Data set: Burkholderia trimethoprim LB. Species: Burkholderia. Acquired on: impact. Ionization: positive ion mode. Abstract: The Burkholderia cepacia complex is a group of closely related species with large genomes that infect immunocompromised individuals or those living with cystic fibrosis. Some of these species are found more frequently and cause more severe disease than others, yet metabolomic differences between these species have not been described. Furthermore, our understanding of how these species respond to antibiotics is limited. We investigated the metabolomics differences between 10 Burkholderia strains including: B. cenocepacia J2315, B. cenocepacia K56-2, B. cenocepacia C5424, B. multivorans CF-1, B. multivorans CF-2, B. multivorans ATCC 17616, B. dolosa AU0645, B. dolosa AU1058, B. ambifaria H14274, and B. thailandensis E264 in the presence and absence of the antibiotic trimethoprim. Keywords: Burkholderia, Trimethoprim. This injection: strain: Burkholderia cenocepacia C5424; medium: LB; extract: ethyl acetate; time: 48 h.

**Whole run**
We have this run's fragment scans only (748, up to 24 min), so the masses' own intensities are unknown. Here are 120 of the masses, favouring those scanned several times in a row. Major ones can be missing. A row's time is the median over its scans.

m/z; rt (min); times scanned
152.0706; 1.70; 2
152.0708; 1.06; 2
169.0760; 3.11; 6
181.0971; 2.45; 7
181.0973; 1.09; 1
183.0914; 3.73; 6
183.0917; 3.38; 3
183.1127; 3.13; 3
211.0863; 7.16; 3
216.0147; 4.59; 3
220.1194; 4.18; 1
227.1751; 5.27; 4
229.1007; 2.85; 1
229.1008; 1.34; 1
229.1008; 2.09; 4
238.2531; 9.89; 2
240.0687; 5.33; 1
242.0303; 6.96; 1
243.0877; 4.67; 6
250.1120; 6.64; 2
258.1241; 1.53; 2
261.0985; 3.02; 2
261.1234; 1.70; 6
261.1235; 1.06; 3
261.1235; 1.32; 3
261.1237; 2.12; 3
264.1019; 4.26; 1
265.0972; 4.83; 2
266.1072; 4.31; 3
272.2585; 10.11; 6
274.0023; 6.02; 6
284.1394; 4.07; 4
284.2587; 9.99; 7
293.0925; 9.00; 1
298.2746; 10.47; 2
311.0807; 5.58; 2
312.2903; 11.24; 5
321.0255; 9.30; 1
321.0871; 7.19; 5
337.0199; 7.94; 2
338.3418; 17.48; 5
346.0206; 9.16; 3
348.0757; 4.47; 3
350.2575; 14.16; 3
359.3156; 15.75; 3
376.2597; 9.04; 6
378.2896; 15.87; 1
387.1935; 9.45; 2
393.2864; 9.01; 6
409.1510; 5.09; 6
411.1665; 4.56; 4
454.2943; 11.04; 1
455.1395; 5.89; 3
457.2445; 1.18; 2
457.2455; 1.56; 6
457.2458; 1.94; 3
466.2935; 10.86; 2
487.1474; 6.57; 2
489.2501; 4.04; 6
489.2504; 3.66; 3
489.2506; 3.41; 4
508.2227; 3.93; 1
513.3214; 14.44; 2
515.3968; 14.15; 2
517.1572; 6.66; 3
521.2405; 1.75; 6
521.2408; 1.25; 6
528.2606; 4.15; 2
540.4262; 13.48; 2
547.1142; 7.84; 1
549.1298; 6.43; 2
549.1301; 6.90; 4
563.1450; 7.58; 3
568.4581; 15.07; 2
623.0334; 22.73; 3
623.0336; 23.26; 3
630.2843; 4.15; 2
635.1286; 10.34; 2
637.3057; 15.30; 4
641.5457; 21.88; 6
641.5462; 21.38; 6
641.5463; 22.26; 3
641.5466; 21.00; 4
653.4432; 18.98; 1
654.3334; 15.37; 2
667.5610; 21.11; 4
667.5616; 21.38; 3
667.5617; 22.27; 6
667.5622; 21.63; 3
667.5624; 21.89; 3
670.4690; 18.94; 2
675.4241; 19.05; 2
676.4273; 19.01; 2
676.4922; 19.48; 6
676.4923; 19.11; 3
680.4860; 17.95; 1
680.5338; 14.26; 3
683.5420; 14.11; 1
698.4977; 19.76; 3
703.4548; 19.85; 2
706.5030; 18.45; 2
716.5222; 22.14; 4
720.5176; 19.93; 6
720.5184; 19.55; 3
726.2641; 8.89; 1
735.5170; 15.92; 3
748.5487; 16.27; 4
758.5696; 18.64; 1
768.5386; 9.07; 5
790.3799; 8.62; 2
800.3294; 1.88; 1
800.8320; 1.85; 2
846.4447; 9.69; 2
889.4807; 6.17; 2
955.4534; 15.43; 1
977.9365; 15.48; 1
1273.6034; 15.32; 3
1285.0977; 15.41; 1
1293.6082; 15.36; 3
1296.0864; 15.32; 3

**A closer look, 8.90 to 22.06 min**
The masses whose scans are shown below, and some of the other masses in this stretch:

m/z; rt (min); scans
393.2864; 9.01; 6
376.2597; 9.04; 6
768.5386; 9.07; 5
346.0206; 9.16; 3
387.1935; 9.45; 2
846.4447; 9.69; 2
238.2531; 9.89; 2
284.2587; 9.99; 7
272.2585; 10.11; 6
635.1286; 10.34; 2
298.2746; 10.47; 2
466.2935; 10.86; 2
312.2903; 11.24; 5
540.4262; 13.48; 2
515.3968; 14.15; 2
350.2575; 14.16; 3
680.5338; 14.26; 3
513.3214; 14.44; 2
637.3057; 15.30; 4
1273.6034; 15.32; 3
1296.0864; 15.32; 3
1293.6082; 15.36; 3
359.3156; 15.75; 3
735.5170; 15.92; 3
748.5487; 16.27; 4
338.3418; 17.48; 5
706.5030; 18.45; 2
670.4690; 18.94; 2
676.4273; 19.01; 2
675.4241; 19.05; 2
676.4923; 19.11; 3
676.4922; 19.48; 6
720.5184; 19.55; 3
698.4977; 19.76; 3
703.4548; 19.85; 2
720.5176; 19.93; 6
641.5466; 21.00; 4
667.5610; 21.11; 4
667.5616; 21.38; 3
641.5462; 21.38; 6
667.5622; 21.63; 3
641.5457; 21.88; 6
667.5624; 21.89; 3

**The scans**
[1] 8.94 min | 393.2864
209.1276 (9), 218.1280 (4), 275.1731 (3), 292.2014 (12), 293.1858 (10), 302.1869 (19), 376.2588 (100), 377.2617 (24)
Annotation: C21H37N4O3+; most likely C21H33N3O3 as [M+NH4]+. No structure assigned. (p = 0.90). Class: Benzene and substituted derivatives.
Fragment ions:
376.2588 C21H34N3O3+
302.1869 C19H26O3+•
293.1858 C16H25N2O3+
292.2014 C16H26N3O2+
218.1280 C12H16N3O+
209.1276 C11H17N2O2+
Structure candidates for C21H33N3O3 [M+NH4]+, most likely first:
CC(C)(C)C(=O)Nc1cc(NC(=O)C(C)(C)C)cc(NC(=O)C(C)(C)C)c1 52%
N-[3,5-bis(2-methylbutanoylamino)phenyl]-2-methylbutanamide, CCC(C)C(=O)Nc1cc(NC(=O)C(C)CC)cc(NC(=O)C(C)CC)c1 5%
none of these 43%

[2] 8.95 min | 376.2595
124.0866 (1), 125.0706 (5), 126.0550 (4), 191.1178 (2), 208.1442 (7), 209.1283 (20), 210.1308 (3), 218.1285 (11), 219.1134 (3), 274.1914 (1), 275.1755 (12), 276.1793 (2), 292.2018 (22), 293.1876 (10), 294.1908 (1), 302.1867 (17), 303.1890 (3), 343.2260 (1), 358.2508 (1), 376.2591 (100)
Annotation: Appears at about the same time as scan 1, and together they fit one molecule, C21H33N3O3, as [M+NH4]+ there and [M+H]+ here. The ion is then C21H34N3O3+.
Fragment ions:
376.2591 C21H34N3O3+ precursor
293.1876 C19H23N3+•
292.2018 C16H26N3O2+
275.1755 C16H23N2O2+
274.1914 C16H24N3O+
218.1285 C12H16N3O+
209.1283 C11H17N2O2+
208.1442 C11H18N3O+
191.1178 C11H15N2O+
126.0550 C6H8NO2+
125.0706 C6H9N2O+

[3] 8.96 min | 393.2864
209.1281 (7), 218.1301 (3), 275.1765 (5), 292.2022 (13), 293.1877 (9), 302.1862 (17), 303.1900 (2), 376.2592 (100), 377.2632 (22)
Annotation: C21H37N4O3+; most likely C21H33N3O3 as [M+NH4]+. No structure assigned. (p = 0.90). Class: Benzene and substituted derivatives.
Fragment ions:
376.2592 C21H34N3O3+
302.1862 C19H26O3+•
209.1281 C11H17N2O2+
Structure candidates for C21H33N3O3 [M+NH4]+, most likely first:
CC(C)(C)C(=O)Nc1cc(NC(=O)C(C)(C)C)cc(NC(=O)C(C)(C)C)c1 52%
N-[3,5-bis(2-methylbutanoylamino)phenyl]-2-methylbutanamide, CCC(C)C(=O)Nc1cc(NC(=O)C(C)CC)cc(NC(=O)C(C)CC)c1 5%
none of these 43%

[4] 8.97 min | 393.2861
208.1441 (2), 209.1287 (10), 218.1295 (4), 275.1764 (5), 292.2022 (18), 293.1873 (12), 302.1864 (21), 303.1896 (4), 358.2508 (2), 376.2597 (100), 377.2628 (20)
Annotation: The ion is C21H37N4O3+. (p = 0.97). Class: Benzene and substituted derivatives.
Fragment ions:
376.2597 C21H34N3O3+
302.1864 C19H26O3+•
293.1873 C19H23N3+•
209.1287 C11H17N2O2+

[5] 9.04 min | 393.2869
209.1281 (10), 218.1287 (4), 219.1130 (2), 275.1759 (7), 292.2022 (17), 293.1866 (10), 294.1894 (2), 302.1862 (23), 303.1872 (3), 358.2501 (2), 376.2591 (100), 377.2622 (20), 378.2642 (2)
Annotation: C21H37N4O3+; most likely C21H33N3O3 as [M+NH4]+. No structure assigned. (p = 0.90). Class: Benzene and substituted derivatives.
Fragment ions:
376.2591 C21H34N3O3+
302.1862 C19H26O3+•
293.1866 C19H23N3+•
209.1281 C11H17N2O2+
Structure candidates for C21H33N3O3 [M+NH4]+, most likely first:
CC(C)(C)C(=O)Nc1cc(NC(=O)C(C)(C)C)cc(NC(=O)C(C)(C)C)c1 52%
N-[3,5-bis(2-methylbutanoylamino)phenyl]-2-methylbutanamide, CCC(C)C(=O)Nc1cc(NC(=O)C(C)CC)cc(NC(=O)C(C)CC)c1 5%
none of these 43%

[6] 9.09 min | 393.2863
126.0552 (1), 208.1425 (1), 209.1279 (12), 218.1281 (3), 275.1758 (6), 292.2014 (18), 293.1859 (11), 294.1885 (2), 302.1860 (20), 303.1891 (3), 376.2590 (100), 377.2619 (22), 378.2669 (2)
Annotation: The ion is C21H37N4O3+. (p = 0.97). Class: Benzene and substituted derivatives.
Fragment ions:
376.2590 C21H34N3O3+
302.1860 C19H26O3+•
293.1859 C16H25N2O3+
292.2014 C16H26N3O2+
275.1758 C16H23N2O2+
209.1279 C11H17N2O2+

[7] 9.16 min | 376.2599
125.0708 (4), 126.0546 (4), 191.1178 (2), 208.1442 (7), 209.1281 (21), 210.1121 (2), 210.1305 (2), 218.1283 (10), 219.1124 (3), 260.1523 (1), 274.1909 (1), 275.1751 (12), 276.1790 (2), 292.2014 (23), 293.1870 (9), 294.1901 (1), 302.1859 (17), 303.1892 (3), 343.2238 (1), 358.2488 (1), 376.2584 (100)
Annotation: This mass peaks at the same time as that of scan 1, and together they fit one molecule, C21H33N3O3, as [M+NH4]+ there and [M+H]+ here. The ion is then C21H34N3O3+.
Fragment ions:
376.2584 C21H34N3O3+ precursor
358.2488 C21H32N3O2+
302.1859 C17H24N3O2+
293.1870 C19H23N3+•
292.2014 C16H26N3O2+
275.1751 C16H23N2O2+
274.1909 C16H24N3O+
219.1124 C12H15N2O2+
218.1283 C12H16N3O+
210.1121 C11H16NO3+
209.1281 C11H17N2O2+
208.1442 C11H18N3O+
191.1178 C11H15N2O+
126.0546 C6H8NO2+
125.0708 C6H9N2O+

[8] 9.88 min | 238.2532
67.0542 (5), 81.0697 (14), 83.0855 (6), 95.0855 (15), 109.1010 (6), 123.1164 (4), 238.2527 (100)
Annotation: The ion is C16H32N+. (p = 1.00).
Fragment ions:
238.2527 C16H32N+ precursor
123.1164 C9H15+
109.1010 C8H13+
95.0855 C7H11+
83.0855 C6H11+
81.0697 C6H9+
67.0542 C5H7+

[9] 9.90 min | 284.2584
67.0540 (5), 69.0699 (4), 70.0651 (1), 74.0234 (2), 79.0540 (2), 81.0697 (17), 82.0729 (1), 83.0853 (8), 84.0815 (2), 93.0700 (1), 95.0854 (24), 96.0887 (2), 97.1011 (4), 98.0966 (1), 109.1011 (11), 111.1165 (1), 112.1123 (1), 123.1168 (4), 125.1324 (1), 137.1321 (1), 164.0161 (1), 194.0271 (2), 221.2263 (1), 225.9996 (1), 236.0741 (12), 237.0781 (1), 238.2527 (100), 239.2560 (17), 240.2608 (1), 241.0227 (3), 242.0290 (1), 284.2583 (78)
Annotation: C17H34NO2+; most likely C17H33NO2 as [M+H]+. No structure assigned. (p = 0.95).
Fragment ions:
284.2583 C17H34NO2+ precursor
238.2527 C16H32N+
123.1168 C9H15+
109.1011 C8H13+
97.1011 C7H13+
95.0854 C7H11+
83.0853 C6H11+
81.0697 C6H9+
69.0699 C5H9+
67.0540 C5H7+
Structure candidates for C17H33NO2 [M+H]+, most likely first:
CCCCCCCCCCCC1CCCC(C(=O)O)N1 (in silico) 9%
CCCCCCC=CCCCCCCCC(N)C(=O)O (in silico) 8%
5-dodecylpyrrolidine-2-carboxylic acid, CCCCCCCCCCCCC1CCC(C(=O)O)N1 8%
none of these 75%

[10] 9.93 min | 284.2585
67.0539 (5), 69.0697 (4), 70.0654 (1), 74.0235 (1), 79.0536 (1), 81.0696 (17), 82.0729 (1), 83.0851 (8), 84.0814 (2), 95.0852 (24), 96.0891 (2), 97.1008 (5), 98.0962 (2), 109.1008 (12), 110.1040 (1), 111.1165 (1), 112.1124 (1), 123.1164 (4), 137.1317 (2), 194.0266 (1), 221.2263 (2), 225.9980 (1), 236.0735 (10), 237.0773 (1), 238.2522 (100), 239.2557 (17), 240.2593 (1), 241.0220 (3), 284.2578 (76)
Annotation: C17H34NO2+; most likely C17H33NO2 as [M+H]+. No structure assigned. (p = 0.95).
Fragment ions:
284.2578 C17H34NO2+ precursor
238.2522 C16H32N+
123.1164 C9H15+
109.1008 C8H13+
97.1008 C7H13+
95.0852 C7H11+
83.0851 C6H11+
81.0696 C6H9+
67.0539 C5H7+
Structure candidates for C17H33NO2 [M+H]+, most likely first:
CCCCCCCCCCCC1CCCC(C(=O)O)N1 (in silico) 9%
CCCCCCC=CCCCCCCCC(N)C(=O)O (in silico) 8%
5-dodecylpyrrolidine-2-carboxylic acid, CCCCCCCCCCCCC1CCC(C(=O)O)N1 8%
none of these 75%

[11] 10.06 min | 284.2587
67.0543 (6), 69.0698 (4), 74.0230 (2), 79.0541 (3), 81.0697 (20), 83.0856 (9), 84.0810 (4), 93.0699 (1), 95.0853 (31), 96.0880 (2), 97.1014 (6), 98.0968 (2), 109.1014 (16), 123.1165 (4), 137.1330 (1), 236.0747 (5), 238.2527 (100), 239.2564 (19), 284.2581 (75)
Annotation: C17H34NO2+; most likely C17H33NO2 as [M+H]+. No structure assigned. (p = 0.96).
Fragment ions:
284.2581 C17H34NO2+ precursor
238.2527 C16H32N+
123.1165 C9H15+
109.1014 C8H13+
97.1014 C7H13+
95.0853 C7H11+
83.0856 C6H11+
81.0697 C6H9+
69.0698 C5H9+
67.0543 C5H7+
Structure candidates for C17H33NO2 [M+H]+, most likely first:
CCCCCCCCCCCC1CCCC(C(=O)O)N1 (in silico) 9%
CCCCCCC=CCCCCCCCC(N)C(=O)O (in silico) 8%
5-dodecylpyrrolidine-2-carboxylic acid, CCCCCCCCCCCCC1CCC(C(=O)O)N1 8%
none of these 75%

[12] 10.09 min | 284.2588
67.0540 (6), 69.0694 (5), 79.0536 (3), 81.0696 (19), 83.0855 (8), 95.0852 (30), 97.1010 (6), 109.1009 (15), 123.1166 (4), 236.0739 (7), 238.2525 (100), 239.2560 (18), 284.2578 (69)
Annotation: C17H34NO2+; most likely C17H33NO2 as [M+H]+. No structure assigned. (p = 0.96).
Fragment ions:
284.2578 C17H34NO2+ precursor
238.2525 C16H32N+
123.1166 C9H15+
109.1009 C8H13+
97.1010 C7H13+
95.0852 C7H11+
83.0855 C6H11+
81.0696 C6H9+
69.0694 C5H9+
67.0540 C5H7+
Structure candidates for C17H33NO2 [M+H]+, most likely first:
CCCCCCCCCCCC1CCCC(C(=O)O)N1 (in silico) 9%
CCCCCCC=CCCCCCCCC(N)C(=O)O (in silico) 8%
5-dodecylpyrrolidine-2-carboxylic acid, CCCCCCCCCCCCC1CCC(C(=O)O)N1 8%
none of these 75%

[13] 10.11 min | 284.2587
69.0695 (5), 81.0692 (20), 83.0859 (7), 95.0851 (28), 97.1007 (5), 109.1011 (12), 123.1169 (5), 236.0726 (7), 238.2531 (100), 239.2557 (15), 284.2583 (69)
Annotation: C17H34NO2+; most likely C17H33NO2 as [M+H]+. No structure assigned. (p = 0.96).
Fragment ions:
284.2583 C17H34NO2+ precursor
238.2531 C16H32N+
123.1169 C9H15+
109.1011 C8H13+
97.1007 C7H13+
95.0851 C7H11+
83.0859 C6H11+
81.0692 C6H9+
69.0695 C5H9+
Structure candidates for C17H33NO2 [M+H]+, most likely first:
CCCCCCCCCCCC1CCCC(C(=O)O)N1 (in silico) 9%
CCCCCCC=CCCCCCCCC(N)C(=O)O (in silico) 8%
5-dodecylpyrrolidine-2-carboxylic acid, CCCCCCCCCCCCC1CCC(C(=O)O)N1 8%
none of these 75%

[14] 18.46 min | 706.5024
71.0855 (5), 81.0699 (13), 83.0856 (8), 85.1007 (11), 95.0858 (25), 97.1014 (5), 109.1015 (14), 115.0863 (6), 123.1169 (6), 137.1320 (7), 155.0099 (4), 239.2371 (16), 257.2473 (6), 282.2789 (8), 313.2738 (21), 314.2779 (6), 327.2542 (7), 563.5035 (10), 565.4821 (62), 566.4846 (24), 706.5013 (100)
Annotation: Tentatively CCCCCCCCCCCCCCCC(=O)NCCOP(=O)(O)OCC(COC(=O)CCCCC)OC(=O)CCCCCCCCC or a related isomer (C37H72NO9P, [M+H]+). (p = 0.52). Class: Glycerophospholipids.
Fragment ions:
706.5013 C37H73NO9P+ precursor
565.4821 C35H65O5+
563.5035 C36H67O4+
327.2542 C22H33NO+•
313.2738 C19H37O3+
282.2789 C18H36NO+
257.2473 C16H33O2+
239.2371 C16H31O+
155.0099 C3H8O5P+
137.1320 C10H17+
123.1169 C9H15+
109.1015 C8H13+
97.1014 C7H13+
95.0858 C7H11+
85.1007 C6H13+
83.0856 C6H11+
81.0699 C6H9+
71.0855 C5H11+

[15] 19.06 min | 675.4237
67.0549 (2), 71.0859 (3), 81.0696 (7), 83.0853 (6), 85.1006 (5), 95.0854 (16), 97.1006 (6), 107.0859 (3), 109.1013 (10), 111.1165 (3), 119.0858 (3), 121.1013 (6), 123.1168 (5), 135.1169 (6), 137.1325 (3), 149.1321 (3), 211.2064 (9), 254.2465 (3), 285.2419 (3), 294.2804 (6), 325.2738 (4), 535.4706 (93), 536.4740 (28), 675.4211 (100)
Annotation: Best ion formula, uncertain: C40H60NaO7+. This ion alone may not settle the call. Much of the strong signal is not assigned to this ion.

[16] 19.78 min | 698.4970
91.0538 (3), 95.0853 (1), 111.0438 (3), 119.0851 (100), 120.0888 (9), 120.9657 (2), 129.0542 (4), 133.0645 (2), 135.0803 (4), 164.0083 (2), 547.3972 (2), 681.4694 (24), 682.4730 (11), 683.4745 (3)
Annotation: C42H68NO7+; most likely C42H64O7 as [M+NH4]+. No structure assigned. (p = 0.72).
Fragment ions:
681.4694 C42H65O7+
135.0803 C9H11O+
129.0542 C6H9O3+
119.0851 C9H11+
Structure candidates for C42H64O7 [M+NH4]+, most likely first:
CCCCCCCCCCCCCCCCCC(=O)OCC(O)C1OC(c2ccc(C)c(C)c2)OC2COC(c3ccc(C)c(C)c3)OC21 33%
none of these 67%

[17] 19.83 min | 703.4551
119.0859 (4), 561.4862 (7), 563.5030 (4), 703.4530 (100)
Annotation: Best ion formula, uncertain: C42H64NaO7+. This ion alone may not settle the call.

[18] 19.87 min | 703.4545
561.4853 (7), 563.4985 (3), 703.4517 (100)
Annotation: Best ion formula, uncertain: C42H64NaO7+. This ion alone may not settle the call.

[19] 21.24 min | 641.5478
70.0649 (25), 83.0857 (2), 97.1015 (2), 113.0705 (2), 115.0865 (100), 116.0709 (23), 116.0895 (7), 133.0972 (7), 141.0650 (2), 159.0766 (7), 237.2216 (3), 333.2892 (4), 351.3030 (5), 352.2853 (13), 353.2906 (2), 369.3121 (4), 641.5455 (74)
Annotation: C37H73N2O6+; most likely C37H72N2O6 as [M+H]+. No structure assigned. (p = 0.84). Class: Carboxylic acids and derivatives.
Fragment ions:
641.5455 C37H73N2O6+ precursor
352.2853 C24H36N2+•
351.3030 C26H39+
333.2892 C21H37N2O+
159.0766 C6H11N2O3+
133.0972 C5H13N2O2+
116.0709 C5H10NO2+
115.0865 C5H11N2O+
70.0649 C4H8N+

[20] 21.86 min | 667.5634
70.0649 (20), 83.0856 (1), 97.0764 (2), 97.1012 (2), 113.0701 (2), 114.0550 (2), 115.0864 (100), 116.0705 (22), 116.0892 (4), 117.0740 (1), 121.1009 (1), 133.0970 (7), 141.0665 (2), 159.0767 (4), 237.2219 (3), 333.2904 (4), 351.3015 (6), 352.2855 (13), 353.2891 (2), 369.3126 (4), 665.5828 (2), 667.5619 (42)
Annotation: C39H75N2O6+; most likely C39H74N2O6 as [M+H]+. No structure assigned. (p = 0.88). Class: Carboxylic acids and derivatives.
Fragment ions:
667.5619 C39H75N2O6+ precursor
352.2855 C24H36N2+•
159.0767 C6H11N2O3+
133.0970 C5H13N2O2+
116.0705 C5H10NO2+
115.0864 C5H11N2O+
70.0649 C4H8N+
Structure candidates for C39H74N2O6 [M+H]+, most likely first:
CCCCCCC=CCCCCCCCC(O)CC(=O)OC(CCCCCCCCCCCCC)CC(=O)NC(CCCN)C(=O)O (in silico) 11%
none of these 89%

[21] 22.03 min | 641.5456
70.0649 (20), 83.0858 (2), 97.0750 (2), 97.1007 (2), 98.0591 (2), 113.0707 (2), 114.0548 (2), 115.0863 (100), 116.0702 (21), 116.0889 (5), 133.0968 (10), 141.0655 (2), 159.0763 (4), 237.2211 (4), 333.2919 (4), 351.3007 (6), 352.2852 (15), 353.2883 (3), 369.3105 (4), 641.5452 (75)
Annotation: C37H73N2O6+; most likely C37H72N2O6 as [M+H]+. No structure assigned. (p = 0.84). Class: Carboxylic acids and derivatives.
Fragment ions:
641.5452 C37H73N2O6+ precursor
369.3105 C21H41N2O3+
352.2852 C24H36N2+•
351.3007 C21H39N2O2+
159.0763 C6H11N2O3+
133.0968 C5H13N2O2+
116.0702 C5H10NO2+
115.0863 C5H11N2O+
70.0649 C4H8N+

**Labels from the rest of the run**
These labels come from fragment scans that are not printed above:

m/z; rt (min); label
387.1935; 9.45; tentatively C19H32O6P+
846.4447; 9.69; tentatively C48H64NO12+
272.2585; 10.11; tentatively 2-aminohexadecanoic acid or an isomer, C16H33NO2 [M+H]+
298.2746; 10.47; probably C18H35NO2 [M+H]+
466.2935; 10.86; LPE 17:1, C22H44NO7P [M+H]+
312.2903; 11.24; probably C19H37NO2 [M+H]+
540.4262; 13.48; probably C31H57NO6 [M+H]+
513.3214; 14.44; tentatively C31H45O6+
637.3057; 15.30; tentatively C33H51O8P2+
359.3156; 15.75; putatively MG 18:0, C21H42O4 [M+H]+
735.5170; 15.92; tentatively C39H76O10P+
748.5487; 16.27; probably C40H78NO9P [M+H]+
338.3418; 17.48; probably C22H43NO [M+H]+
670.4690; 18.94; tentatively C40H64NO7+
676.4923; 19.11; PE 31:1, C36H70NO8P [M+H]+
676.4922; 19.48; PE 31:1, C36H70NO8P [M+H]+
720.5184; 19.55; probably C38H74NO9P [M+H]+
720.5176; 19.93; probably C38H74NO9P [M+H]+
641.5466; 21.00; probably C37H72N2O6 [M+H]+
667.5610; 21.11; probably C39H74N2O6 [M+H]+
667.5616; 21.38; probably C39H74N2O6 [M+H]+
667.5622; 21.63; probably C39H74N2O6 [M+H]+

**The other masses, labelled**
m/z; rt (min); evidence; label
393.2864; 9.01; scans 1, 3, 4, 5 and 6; probably C21H33N3O3 [M+NH4]+
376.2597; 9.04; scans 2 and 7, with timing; probably [M+H]+ of the molecule that gives 393.2864 (C21H33N3O3)
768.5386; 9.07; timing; probably [2M+NH4]+ of the molecule that gives 393.2864 (C21H33N3O3)
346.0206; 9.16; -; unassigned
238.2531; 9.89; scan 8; C16H32N+
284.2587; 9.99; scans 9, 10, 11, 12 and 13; probably C17H33NO2 [M+H]+
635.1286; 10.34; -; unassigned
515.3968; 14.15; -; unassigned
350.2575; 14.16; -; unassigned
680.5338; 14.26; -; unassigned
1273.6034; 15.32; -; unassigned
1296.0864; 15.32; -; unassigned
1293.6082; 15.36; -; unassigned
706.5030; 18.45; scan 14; tentatively CCCCCCCCCCCCCCCC(=O)NCCOP(=O)(O)OCC(COC(=O)CCCCC)OC(=O)CCCCCCCCC or an isomer, C37H72NO9P [M+H]+
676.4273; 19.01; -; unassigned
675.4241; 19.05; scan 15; tentatively C40H60NaO7+ (the spectrum may be mixed)
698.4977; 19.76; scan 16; probably C42H64O7 [M+NH4]+
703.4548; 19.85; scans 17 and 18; tentatively C42H64NaO7+
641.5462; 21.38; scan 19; probably C37H72N2O6 [M+H]+
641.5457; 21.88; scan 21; probably C37H72N2O6 [M+H]+
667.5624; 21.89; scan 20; probably C39H74N2O6 [M+H]+

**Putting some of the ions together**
- At 9.01 min, 3 masses probably come from one molecule, C21H33N3O3: 393.2864 [M+NH4]+, 376.2597 [M+H]+ and 768.5386 [2M+NH4]+.